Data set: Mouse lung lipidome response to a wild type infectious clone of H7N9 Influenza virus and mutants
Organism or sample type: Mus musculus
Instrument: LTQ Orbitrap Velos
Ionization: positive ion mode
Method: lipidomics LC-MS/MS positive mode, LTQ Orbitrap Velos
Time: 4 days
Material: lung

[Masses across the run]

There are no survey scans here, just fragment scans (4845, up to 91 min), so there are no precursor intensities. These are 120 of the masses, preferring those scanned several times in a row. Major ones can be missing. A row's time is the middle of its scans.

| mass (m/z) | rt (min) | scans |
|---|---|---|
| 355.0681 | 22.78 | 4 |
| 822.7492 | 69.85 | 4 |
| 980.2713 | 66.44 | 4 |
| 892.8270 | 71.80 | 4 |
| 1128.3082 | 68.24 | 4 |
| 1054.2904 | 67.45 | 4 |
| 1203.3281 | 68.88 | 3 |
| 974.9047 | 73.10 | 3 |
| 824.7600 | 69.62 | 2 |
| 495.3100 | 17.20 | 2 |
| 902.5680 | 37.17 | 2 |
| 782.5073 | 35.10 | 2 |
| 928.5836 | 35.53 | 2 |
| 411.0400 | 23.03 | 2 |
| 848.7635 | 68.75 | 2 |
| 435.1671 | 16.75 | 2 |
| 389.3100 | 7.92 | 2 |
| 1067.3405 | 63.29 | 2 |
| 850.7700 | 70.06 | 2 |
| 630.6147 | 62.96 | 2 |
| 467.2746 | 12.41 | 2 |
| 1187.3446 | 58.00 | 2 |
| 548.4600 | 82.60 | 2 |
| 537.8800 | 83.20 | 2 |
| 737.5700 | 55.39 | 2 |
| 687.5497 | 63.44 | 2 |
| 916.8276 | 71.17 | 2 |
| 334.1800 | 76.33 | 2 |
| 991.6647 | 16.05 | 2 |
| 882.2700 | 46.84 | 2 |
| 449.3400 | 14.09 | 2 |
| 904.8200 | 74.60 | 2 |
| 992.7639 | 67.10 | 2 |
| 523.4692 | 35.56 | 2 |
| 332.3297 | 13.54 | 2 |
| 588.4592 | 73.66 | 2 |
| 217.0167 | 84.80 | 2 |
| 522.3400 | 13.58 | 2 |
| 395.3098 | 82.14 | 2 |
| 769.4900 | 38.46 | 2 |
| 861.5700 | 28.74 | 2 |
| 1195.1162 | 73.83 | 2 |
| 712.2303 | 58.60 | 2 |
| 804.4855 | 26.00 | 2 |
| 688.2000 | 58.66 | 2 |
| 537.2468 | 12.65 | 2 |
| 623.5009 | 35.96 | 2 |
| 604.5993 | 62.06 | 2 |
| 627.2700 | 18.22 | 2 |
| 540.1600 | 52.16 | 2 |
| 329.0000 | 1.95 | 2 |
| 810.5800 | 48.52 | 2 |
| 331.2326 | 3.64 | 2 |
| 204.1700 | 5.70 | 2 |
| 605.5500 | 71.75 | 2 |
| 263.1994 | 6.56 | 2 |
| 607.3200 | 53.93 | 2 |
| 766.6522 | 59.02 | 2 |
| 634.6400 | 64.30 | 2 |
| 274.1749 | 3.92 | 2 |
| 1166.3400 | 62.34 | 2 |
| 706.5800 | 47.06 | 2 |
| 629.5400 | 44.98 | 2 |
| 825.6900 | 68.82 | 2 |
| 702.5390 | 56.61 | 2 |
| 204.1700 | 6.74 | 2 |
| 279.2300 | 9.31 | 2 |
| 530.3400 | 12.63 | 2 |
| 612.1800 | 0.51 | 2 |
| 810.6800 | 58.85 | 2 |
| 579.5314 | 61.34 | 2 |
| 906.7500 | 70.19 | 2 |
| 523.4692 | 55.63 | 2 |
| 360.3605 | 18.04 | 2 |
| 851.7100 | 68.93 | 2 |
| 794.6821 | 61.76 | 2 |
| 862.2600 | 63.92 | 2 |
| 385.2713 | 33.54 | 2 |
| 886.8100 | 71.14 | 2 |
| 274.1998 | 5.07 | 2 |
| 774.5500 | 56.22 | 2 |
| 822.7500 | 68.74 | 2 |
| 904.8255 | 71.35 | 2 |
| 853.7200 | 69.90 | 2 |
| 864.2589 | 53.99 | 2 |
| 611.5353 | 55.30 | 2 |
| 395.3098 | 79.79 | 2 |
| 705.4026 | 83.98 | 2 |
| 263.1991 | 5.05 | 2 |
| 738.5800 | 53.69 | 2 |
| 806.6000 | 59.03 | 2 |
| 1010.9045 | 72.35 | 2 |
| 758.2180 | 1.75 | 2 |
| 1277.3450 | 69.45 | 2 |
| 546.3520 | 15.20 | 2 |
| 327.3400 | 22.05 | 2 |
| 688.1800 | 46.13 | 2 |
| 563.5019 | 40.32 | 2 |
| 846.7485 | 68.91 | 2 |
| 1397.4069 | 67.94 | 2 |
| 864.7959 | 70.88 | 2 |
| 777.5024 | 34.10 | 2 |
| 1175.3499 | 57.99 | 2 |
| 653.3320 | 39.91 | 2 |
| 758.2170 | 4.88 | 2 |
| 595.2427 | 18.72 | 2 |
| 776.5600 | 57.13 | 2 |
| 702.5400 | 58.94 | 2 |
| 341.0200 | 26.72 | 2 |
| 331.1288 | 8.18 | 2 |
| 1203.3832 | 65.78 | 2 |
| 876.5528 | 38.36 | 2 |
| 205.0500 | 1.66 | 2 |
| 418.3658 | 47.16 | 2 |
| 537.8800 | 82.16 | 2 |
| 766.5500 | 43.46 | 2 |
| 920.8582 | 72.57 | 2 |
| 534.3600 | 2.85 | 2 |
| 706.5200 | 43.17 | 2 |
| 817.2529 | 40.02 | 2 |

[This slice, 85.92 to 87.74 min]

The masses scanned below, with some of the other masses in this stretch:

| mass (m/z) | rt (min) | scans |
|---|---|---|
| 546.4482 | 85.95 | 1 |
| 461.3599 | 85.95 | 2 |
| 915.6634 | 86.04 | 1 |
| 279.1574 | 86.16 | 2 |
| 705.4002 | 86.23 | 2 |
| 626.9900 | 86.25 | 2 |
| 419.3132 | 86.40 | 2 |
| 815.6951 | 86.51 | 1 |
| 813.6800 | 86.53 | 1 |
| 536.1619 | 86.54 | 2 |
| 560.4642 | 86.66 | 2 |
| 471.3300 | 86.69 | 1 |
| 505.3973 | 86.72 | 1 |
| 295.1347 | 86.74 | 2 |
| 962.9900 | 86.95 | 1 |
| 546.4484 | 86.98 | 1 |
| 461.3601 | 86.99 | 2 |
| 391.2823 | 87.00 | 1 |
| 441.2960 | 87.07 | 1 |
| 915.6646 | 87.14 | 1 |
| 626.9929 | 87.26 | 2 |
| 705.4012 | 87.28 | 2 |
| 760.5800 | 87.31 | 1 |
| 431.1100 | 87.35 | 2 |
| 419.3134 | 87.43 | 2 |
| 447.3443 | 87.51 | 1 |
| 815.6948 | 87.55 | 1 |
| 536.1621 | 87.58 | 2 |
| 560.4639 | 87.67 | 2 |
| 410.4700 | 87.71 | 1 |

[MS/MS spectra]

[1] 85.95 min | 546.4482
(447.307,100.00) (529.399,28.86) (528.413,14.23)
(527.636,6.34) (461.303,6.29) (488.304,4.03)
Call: Best ion formula, uncertain: C34H60NO4+. A better scan would help confirm this. Much of the strong signal is not assigned to this ion.

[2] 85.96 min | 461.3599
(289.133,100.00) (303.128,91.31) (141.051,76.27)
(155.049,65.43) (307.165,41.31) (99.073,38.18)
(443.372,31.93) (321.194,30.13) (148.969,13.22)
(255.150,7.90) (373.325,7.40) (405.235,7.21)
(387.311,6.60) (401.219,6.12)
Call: Ion formula C29H49O4+; adduct and structure open. A better scan would help confirm this. Much of the strong signal is not assigned to this ion.

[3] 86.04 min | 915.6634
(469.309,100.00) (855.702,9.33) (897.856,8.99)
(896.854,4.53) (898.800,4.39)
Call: Best ion formula, uncertain: C56H92NaO8+.
Fragment ions: 469.309 C33H41O2+

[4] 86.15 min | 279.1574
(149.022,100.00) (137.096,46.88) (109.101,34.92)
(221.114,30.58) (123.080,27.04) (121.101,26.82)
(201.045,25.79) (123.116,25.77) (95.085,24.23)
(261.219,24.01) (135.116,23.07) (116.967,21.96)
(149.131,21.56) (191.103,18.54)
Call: Likely formula C16H22O4 ([M+H]+, ion C16H23O4+).
Fragment ions: 149.131 C11H17+ | 149.022 C8H5O3+ | 137.096 C9H13O+ | 135.116 C10H15+ | 123.116 C9H15+ | 123.080 C8H11O+ | 121.101 C9H13+ | 109.101 C8H13+ | 95.085 C7H11+

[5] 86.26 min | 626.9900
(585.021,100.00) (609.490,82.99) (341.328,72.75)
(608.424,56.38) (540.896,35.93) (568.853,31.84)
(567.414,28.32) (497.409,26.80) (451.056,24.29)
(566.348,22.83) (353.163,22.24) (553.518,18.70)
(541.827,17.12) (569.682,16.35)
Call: Likely inorganic or metal-containing ion. A better scan would help confirm this.

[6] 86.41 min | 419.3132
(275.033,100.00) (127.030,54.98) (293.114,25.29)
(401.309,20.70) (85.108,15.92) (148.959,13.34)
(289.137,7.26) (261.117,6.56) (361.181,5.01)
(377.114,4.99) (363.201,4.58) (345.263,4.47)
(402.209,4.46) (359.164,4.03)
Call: Best ion formula, uncertain: C26H43O4+. Much of the strong signal is not assigned to this ion.

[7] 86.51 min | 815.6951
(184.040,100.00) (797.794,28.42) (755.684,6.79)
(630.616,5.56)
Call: Best ion formula, uncertain: C47H96N2O6P+. A better scan would help confirm this.

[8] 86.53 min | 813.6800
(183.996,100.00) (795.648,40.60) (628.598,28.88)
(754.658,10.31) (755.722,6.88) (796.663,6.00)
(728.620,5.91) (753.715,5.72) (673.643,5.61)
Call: Best ion formula, uncertain: C47H94N2O6P+. A better scan would help confirm this.

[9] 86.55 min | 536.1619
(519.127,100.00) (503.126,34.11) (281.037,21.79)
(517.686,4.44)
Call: Likely siloxane background ion. A better scan would help confirm this.

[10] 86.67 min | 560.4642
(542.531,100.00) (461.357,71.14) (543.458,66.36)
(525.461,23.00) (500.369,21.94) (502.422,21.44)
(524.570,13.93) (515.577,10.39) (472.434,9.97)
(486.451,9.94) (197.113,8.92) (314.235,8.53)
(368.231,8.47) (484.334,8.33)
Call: Best ion formula, uncertain: C35H62NO4+. A better scan would help confirm this. Much of the strong signal is not assigned to this ion.

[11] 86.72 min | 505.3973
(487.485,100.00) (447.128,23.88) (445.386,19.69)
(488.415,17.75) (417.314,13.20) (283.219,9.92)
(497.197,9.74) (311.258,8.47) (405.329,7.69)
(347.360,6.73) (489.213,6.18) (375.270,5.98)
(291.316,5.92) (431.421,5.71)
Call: Best ion formula, uncertain: C30H53N2O4+. A better scan would help confirm this. Much of the strong signal is not assigned to this ion.

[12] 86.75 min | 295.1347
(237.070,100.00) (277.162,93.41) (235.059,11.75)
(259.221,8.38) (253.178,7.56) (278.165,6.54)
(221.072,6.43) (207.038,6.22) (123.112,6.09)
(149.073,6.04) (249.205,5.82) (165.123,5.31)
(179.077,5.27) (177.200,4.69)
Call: Likely siloxane background ion. A better scan would help confirm this.

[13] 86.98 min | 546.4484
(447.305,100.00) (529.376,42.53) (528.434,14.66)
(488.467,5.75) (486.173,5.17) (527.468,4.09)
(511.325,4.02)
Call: Best ion formula, uncertain: C34H60NO4+. A better scan would help confirm this. Much of the strong signal is not assigned to this ion.

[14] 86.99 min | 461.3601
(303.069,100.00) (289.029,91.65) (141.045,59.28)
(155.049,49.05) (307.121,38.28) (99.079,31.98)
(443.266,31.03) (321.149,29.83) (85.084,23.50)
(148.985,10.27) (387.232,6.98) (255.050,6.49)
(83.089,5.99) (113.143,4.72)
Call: Best ion formula, uncertain: C29H49O4+. A better scan would help confirm this. Much of the strong signal is not assigned to this ion.

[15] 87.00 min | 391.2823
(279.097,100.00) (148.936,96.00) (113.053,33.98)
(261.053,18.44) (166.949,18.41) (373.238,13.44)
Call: Best ion formula, uncertain: C24H39O4+. This ion alone may not settle the call. Much of the strong signal is not assigned to this ion.

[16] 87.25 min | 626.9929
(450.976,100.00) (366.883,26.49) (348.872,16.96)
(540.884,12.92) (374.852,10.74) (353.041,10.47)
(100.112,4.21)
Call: Likely inorganic or metal-containing ion.

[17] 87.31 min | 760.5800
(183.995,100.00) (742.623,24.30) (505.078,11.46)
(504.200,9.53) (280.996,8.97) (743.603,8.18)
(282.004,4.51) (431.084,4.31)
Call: Best ion formula, uncertain: C42H83NO8P+. A better scan would help confirm this.

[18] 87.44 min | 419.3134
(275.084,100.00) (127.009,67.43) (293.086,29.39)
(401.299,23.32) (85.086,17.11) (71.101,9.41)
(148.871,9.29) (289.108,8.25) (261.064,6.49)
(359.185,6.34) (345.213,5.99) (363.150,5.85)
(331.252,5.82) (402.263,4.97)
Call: Best ion formula, uncertain: C26H43O4+. A better scan would help confirm this. Much of the strong signal is not assigned to this ion.

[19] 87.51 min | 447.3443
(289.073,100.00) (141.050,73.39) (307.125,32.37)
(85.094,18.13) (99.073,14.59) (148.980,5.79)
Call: Best ion formula, uncertain: C28H47O4+. A better scan would help confirm this. Much of the strong signal is not assigned to this ion.

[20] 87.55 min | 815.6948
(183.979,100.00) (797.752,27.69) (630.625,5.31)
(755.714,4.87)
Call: Ion formula C47H96N2O6P+; adduct and structure open. A better scan would help confirm this.

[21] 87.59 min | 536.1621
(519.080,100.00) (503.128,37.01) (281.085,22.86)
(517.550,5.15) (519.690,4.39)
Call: Likely siloxane background ion. A better scan would help confirm this.

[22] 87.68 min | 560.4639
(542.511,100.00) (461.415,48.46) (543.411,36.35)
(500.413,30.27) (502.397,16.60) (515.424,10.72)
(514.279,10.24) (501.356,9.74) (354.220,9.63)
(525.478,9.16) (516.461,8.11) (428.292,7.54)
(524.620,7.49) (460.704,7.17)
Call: Best ion formula, uncertain: C35H62NO4+. A better scan would help confirm this.

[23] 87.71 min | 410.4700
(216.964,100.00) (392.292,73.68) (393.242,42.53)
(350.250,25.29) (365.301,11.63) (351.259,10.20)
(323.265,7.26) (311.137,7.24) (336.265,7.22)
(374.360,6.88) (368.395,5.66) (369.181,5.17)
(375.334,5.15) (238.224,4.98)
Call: Best ion formula, uncertain: C28H60N+. A better scan would help confirm this. Much of the strong signal is not assigned to this ion.

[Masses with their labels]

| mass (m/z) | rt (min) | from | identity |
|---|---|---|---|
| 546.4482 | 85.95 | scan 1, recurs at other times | tentatively C34H60NO4+ (the spectrum may be mixed) (perhaps background, or a peak's tail) |
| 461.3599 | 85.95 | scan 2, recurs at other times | probably C29H49O4+ (the spectrum may be mixed) (perhaps background, or a peak's tail) |
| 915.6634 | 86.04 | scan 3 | tentatively C56H92NaO8+ |
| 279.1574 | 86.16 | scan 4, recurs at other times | probably C16H22O4 [M+H]+ (perhaps background, or a peak's tail) |
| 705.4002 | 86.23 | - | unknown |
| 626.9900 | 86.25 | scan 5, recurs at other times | probably an inorganic or metal-containing ion (perhaps background, or a peak's tail) |
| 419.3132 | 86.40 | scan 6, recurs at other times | tentatively C26H43O4+ (the spectrum may be mixed) (perhaps background, or a peak's tail) |
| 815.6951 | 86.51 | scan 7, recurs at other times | tentatively C47H96N2O6P+ (perhaps background, or a peak's tail) |
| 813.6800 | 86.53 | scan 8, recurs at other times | tentatively C47H94N2O6P+ (perhaps background, or a peak's tail) |
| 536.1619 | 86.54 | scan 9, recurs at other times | probably a siloxane background ion (perhaps background, or a peak's tail) |
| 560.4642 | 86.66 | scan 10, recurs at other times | tentatively C35H62NO4+ (the spectrum may be mixed) (perhaps background, or a peak's tail) |
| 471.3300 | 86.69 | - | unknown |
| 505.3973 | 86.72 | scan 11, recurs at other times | tentatively C30H53N2O4+ (the spectrum may be mixed) (perhaps background, or a peak's tail) |
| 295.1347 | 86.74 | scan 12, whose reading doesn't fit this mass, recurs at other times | unknown (perhaps background, or a peak's tail) |
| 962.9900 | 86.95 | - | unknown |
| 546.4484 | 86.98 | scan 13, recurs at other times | tentatively C34H60NO4+ (the spectrum may be mixed) (perhaps background, or a peak's tail) |
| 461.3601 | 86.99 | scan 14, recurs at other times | tentatively C29H49O4+ (the spectrum may be mixed) (perhaps background, or a peak's tail) |
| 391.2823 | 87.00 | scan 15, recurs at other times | tentatively C24H39O4+ (the spectrum may be mixed) (perhaps background, or a peak's tail) |
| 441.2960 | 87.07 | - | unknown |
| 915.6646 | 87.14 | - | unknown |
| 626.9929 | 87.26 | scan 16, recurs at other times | probably an inorganic or metal-containing ion (perhaps background, or a peak's tail) |
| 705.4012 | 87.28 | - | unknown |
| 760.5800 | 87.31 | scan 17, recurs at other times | tentatively C42H83NO8P+ (perhaps background, or a peak's tail) |
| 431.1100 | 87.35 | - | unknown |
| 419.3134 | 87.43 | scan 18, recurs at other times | tentatively C26H43O4+ (the spectrum may be mixed) (perhaps background, or a peak's tail) |
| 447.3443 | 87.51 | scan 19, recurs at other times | tentatively C28H47O4+ (the spectrum may be mixed) (perhaps background, or a peak's tail) |
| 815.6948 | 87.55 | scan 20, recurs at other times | probably C47H96N2O6P+ (perhaps background, or a peak's tail) |
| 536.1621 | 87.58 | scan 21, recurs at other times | probably a siloxane background ion (perhaps background, or a peak's tail) |
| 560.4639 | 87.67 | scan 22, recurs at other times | tentatively C35H62NO4+ (perhaps background, or a peak's tail) |
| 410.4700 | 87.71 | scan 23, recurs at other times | tentatively C28H60N+ (the spectrum may be mixed) (perhaps background, or a peak's tail) |